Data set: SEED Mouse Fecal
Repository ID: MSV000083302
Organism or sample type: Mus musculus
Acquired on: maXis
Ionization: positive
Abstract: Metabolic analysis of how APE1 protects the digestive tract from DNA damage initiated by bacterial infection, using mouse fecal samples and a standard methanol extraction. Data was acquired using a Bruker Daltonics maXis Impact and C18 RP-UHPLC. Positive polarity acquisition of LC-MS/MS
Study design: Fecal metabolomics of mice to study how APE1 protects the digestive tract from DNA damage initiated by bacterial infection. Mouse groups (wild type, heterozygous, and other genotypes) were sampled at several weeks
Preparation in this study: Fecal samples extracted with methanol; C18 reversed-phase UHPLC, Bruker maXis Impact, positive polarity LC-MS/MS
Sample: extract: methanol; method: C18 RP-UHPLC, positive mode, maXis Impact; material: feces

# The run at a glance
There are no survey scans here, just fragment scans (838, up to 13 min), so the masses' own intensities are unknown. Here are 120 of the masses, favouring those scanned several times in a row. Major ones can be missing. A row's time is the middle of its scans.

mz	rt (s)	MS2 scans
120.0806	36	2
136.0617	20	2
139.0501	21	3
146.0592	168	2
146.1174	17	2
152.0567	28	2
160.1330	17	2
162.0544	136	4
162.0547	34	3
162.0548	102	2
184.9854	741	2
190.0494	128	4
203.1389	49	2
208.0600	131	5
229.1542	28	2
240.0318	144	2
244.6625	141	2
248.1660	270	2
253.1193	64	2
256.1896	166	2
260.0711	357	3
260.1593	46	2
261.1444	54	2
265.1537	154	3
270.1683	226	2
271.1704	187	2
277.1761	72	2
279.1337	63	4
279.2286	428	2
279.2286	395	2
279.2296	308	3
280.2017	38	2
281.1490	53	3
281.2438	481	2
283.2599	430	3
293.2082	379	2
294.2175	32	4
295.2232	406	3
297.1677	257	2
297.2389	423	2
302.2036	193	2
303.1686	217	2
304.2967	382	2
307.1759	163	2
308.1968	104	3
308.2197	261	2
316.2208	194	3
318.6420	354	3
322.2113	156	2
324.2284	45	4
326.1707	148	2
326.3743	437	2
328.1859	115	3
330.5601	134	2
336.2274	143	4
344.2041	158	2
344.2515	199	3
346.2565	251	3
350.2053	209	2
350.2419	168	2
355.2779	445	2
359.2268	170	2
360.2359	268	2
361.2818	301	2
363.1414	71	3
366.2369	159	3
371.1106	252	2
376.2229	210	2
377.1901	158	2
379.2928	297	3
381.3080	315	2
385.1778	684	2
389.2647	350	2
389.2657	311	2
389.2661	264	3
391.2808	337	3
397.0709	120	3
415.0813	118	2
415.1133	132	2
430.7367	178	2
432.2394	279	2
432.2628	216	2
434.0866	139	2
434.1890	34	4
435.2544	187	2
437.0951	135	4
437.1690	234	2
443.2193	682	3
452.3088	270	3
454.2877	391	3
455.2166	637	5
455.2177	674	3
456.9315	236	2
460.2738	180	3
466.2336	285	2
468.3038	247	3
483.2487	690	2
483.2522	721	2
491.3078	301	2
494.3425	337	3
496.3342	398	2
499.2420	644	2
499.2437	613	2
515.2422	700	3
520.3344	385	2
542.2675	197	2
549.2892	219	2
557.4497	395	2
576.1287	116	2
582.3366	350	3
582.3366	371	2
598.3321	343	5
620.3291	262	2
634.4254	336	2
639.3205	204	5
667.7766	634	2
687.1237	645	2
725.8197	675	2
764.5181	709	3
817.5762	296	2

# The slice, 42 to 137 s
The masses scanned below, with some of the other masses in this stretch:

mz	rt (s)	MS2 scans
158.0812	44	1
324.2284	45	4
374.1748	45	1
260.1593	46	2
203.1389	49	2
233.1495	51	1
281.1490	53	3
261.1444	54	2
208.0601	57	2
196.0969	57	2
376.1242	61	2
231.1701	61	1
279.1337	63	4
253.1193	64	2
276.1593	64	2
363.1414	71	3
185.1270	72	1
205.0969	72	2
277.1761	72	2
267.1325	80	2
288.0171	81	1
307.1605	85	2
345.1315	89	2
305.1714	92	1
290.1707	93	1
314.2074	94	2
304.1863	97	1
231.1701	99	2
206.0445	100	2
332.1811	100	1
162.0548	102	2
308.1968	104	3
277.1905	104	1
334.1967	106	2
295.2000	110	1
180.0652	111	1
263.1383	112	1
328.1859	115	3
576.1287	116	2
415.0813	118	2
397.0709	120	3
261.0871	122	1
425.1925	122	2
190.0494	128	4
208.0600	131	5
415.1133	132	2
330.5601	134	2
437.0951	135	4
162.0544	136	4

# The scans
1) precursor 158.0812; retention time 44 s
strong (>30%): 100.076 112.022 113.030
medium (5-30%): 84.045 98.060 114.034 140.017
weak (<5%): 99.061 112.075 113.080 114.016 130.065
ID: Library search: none. Formula: undetermined. Mass differences fit C2H4O2 to 98.060. Fragments with one fitting formula: 84.045 C4H6NO+.

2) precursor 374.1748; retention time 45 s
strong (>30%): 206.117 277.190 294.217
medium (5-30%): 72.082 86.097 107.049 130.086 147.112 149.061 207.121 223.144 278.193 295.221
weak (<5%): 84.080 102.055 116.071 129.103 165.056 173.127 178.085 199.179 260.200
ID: Likely formula C16H27N3O5S ([M+H]+, ion C16H28N3O5S+). Estimated probability 0.89.
Structure candidates for C16H27N3O5S [M+H]+, most likely first: NCCCCNCCCNC(=O)CCc1ccc(OS(=O)(=O)O)cc1 (in silico) 8%; NCCCCNCCCNC(=O)CCc1cccc(OS(=O)(=O)O)c1 (in silico) 8%; none of these 84%

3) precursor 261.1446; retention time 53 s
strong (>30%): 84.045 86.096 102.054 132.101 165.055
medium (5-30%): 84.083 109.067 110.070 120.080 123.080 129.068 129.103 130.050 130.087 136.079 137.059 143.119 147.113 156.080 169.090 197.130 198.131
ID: Assigned product ions: 165.055 C9H9O3+, 132.101 C6H14NO2+, 120.080 C8H10N+, 102.054 C4H8NO2+, 86.096 C5H12N+, 84.045 C4H6NO+. Best ion formula, uncertain: C11H21N2O5+. Estimated probability 0.61. Likely class: Carboxylic acids and derivatives.
Structure candidates for C11H20N2O5 [M+H]+, most likely first: Glu-Leu, CC(C)CC(NC(=O)C(N)CCC(=O)O)C(=O)O 15%; gamma-Glu-Ile, CCC(C)C(NC(=O)CCC(N)C(=O)O)C(=O)O 8%; 2-[[(4S)-4-amino-4-carboxybutanoyl]amino]hexanoic acid, CCCCC(NC(=O)CCC(N)C(=O)O)C(=O)O 6%; glutamylisoleucine, CCC(C)C(NC(=O)C(N)CCC(=O)O)C(=O)O 3%; none of these 68%

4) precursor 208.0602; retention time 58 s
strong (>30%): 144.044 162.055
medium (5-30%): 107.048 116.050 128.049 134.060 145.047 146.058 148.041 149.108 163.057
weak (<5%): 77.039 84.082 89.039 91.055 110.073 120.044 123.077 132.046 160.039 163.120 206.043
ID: Likely formula C10H9NO4 ([M+H]+, ion C10H10NO4+). This scan alone may not settle the call. Estimated probability 0.93.
Structure candidates for C10H9NO4 [M+H]+, most likely first: 2-(7-hydroxy-2-oxo-1,3-dihydroindol-3-yl)acetic acid, O=C(O)CC1C(=O)Nc2c(O)cccc21 12%; 2-(6-hydroxy-2-oxo-1,3-dihydroindol-3-yl)acetic acid, O=C(O)CC1C(=O)Nc2cc(O)ccc21 4%; 2-(5-hydroxy-2-oxo-1,3-dihydroindol-3-yl)acetic acid, O=C(O)CC1C(=O)Nc2ccc(O)cc21 (in silico) 3%; none of these 81%

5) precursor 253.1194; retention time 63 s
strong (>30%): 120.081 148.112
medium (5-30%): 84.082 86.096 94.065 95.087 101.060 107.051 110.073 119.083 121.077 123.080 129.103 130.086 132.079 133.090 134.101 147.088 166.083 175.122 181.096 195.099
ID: Likely formula C12H16N2O4 ([M+H]+, ion C12H17N2O4+). This scan alone may not settle the call. Estimated probability 0.83.

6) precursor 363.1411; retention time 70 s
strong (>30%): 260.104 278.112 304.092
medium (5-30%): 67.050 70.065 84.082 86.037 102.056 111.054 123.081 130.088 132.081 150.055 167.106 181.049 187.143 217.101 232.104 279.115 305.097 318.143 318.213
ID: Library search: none. Formula: undetermined. Fragments with one fitting formula: 102.056 C4H8NO2+, 84.082 C5H10N+, 70.065 C4H8N+.

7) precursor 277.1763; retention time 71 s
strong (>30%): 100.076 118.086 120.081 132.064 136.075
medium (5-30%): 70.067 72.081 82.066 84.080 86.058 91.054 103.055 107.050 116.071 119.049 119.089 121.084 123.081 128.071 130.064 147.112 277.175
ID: Likely formula C12H24N2O5 ([M+H]+, ion C12H25N2O5+). This scan alone may not settle the call. Estimated probability 0.77.

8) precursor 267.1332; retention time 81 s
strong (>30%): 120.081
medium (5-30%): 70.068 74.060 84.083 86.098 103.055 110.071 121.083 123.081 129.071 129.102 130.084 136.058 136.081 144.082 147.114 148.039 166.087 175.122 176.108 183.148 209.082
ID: Tentatively H-Thr-Phe-OH, CC(O)C(N)C(=O)NC(Cc1ccccc1)C(=O)O or a related isomer (C13H18N2O4, [M+H]+). Estimated probability 0.56. Likely class: Carboxylic acids and derivatives.
Structure candidates for C13H18N2O4 [M+H]+, most likely first: H-Thr-Phe-OH, CC(O)C(N)C(=O)NC(Cc1ccccc1)C(=O)O 22%; COCC(N)C(=O)NC(Cc1ccccc1)C(=O)O 5%; none of these 73%

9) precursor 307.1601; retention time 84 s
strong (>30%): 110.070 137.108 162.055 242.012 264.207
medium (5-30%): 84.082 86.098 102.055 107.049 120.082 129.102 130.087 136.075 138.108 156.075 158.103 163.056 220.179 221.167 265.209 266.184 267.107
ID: Best ion formula, uncertain: C14H24N2NaO4+. This ion alone may not settle the call. Estimated probability 0.63.

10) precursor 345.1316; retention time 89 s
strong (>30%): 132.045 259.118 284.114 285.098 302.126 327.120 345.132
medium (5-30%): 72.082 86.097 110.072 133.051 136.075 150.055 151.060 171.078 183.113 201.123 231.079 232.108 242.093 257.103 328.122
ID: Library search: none. Candidate ion formulas, none certain: C20H17N4O2+ 0.58. Top candidate: [M+H]+ of C20H16N4O2. Under C20H17N4O2+: fragment formulas: 327.120 C20H15N4O+, 285.098 C19H13N2O+, 284.114 C19H14N3+. Mass differences fit H2O to 327.120, HNCO to 302.126.

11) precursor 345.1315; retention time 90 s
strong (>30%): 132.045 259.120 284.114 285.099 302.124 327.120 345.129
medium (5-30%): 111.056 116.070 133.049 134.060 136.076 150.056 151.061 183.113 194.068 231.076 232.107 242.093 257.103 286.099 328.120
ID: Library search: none. Candidate ion formulas, none certain: C12H21N6O4S+ 0.17. Mass differences fit H2O to 327.120, HNCO to 302.124. Fragments with one fitting formula: 116.070 C5H10NO2+, 111.056 C5H7N2O+.

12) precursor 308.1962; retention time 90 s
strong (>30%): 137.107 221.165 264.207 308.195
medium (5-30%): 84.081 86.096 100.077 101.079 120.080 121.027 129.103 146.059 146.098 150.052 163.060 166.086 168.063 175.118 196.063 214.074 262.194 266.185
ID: Likely formula C16H25N3O3 ([M+H]+, ion C16H26N3O3+). This scan alone may not settle the call. Estimated probability 0.73.

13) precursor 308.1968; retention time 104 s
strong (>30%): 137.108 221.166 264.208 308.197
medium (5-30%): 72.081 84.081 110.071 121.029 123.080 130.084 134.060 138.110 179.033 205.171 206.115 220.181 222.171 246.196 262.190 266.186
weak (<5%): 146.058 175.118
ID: Likely formula C16H25N3O3 ([M+H]+, ion C16H26N3O3+). Estimated probability 0.74. Likely class: Carboxylic acids and derivatives. This scan alone may not settle the call.

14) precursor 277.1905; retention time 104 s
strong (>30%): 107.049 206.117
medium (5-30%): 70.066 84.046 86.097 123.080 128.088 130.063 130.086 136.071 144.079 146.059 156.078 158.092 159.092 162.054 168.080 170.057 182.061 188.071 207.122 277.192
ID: Likely formula C16H24N2O2 ([M+H]+, ion C16H25N2O2+). This scan alone may not settle the call. Estimated probability 0.82.
Structure candidates for C16H24N2O2 [M+H]+, most likely first: O=C(CCc1ccc(O)cc1)NCCCN1CCCC1 (in silico) 17%; none of these 83%

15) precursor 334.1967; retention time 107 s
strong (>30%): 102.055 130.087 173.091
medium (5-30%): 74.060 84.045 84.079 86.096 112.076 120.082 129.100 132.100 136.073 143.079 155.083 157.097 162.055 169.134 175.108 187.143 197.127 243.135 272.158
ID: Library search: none. Candidate ion formulas, none certain: C14H28N3O6+ 0.08. Fragments with one fitting formula: 102.055 C4H8NO2+, 86.096 C5H12N+, 84.079 C5H10N+, 84.045 C4H6NO+, 74.060 C3H8NO+.

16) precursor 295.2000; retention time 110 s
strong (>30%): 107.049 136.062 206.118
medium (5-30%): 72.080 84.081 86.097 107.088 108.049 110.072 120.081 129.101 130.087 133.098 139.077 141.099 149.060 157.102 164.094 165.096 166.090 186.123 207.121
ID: Peaks explained: 206.118 C12H16NO2+, 107.049 C7H7O+, 86.097 C5H12N+, 84.081 C5H10N+. Best ion formula, uncertain: C16H27N2O3+. Estimated probability 0.54.

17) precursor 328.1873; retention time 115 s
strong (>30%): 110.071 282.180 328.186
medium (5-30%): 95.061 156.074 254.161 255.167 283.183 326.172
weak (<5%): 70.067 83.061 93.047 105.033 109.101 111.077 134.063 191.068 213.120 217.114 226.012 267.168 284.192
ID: Best ion formula, uncertain: C15H26N3O5+. Estimated probability 0.51.

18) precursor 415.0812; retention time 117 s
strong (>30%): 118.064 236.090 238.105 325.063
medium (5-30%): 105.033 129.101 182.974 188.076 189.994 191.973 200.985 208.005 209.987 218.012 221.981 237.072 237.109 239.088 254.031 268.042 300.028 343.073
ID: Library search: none. Candidate ion formulas, none certain: C16H19N2O9S+ 0.12.

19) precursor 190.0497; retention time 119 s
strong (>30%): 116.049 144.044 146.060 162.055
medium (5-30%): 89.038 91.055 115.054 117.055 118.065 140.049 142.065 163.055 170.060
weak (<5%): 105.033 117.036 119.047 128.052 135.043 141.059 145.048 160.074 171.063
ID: Tentatively Kynurenic acid, O=C(O)c1cc(=O)c2ccccc2[nH]1 (C10H7NO3, [M+H]+). Estimated probability 0.67.
Structure candidates for C10H7NO3 [M+H]+, most likely first: Kynurenic acid, O=C(O)c1cc(=O)c2ccccc2[nH]1 67%; 8-hydroxy-2-quinolinecarboxylic acid, O=C(O)c1ccc2cccc(O)c2n1 5%; none of these 28%

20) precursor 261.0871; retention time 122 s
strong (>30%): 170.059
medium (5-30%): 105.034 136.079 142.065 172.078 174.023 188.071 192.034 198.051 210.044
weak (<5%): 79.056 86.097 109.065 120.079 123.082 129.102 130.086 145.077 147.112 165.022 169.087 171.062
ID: Tentatively O=C(O)C1Cc2c([nH]c3ccccc23)C(C(=O)O)N1 (C13H12N2O4, [M+H]+). Estimated probability 0.54.
Structure candidates for C13H12N2O4 [M+H]+, most likely first: O=C(O)C1Cc2c([nH]c3ccccc23)C(C(=O)O)N1 54%; none of these 46%

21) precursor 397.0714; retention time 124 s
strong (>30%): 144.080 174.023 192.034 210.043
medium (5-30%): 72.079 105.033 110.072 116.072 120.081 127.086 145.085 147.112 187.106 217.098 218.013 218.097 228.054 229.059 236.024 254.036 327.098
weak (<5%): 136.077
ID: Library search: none. Candidate ion formulas, none certain: C11H18N4O10P+ 0.12. Fragments with one fitting formula: 72.079 C4H10N+.

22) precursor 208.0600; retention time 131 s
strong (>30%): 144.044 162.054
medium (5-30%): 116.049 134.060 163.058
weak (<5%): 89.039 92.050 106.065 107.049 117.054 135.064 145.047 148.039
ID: The ion is C10H10NO4+. This scan alone may not settle the call. Estimated probability 0.98.

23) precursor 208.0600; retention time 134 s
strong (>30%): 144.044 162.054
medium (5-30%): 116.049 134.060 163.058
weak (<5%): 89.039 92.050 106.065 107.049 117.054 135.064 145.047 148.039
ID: The ion is C10H10NO4+. This scan alone may not settle the call. Estimated probability 0.95.

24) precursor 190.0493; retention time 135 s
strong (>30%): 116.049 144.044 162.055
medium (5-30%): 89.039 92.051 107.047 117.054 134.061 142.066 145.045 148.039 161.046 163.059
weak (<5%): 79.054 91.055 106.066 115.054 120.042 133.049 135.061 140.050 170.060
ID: Reads as metal adduct ion. Estimated probability 0.68.

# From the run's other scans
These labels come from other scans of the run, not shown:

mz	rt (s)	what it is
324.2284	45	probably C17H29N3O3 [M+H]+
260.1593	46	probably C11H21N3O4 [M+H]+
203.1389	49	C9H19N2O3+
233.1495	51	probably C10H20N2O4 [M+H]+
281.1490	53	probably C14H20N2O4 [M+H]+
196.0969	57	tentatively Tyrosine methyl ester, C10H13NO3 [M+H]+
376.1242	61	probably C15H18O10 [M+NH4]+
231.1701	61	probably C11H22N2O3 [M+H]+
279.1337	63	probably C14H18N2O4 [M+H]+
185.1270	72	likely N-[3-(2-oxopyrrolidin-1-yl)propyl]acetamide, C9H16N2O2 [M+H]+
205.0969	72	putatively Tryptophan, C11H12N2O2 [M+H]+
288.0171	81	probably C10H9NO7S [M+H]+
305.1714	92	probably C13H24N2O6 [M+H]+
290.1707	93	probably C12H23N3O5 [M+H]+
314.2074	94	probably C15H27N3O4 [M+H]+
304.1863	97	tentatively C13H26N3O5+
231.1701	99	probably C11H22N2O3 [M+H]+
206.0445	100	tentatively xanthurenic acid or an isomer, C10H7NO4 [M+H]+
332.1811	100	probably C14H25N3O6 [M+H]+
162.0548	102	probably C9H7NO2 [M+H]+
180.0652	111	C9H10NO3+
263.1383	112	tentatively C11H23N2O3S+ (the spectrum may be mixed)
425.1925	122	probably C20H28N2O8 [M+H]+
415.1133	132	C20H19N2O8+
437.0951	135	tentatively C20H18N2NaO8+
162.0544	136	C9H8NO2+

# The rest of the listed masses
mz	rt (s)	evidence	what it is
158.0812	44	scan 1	unknown
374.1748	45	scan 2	probably C16H27N3O5S [M+H]+
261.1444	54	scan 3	tentatively C11H21N2O5+
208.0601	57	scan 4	probably C10H9NO4 [M+H]+
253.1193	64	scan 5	probably C12H16N2O4 [M+H]+
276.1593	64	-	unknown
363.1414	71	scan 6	unknown
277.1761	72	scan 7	probably C12H24N2O5 [M+H]+
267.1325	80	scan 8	tentatively H-Thr-Phe-OH or an isomer, C13H18N2O4 [M+H]+
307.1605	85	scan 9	tentatively C14H24N2NaO4+
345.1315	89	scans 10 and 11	unknown
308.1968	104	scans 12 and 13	probably C16H25N3O3 [M+H]+
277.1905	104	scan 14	probably C16H24N2O2 [M+H]+
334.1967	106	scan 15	unknown
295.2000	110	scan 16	tentatively C16H27N2O3+
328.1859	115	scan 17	tentatively C15H26N3O5+
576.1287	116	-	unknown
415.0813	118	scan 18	unknown
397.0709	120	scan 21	unknown
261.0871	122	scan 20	tentatively O=C(O)C1Cc2c([nH]c3ccccc23)C(C(=O)O)N1, C13H12N2O4 [M+H]+
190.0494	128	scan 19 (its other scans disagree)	tentatively Kynurenic acid, C10H7NO3 [M+H]+
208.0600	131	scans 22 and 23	probably C10H10NO4+
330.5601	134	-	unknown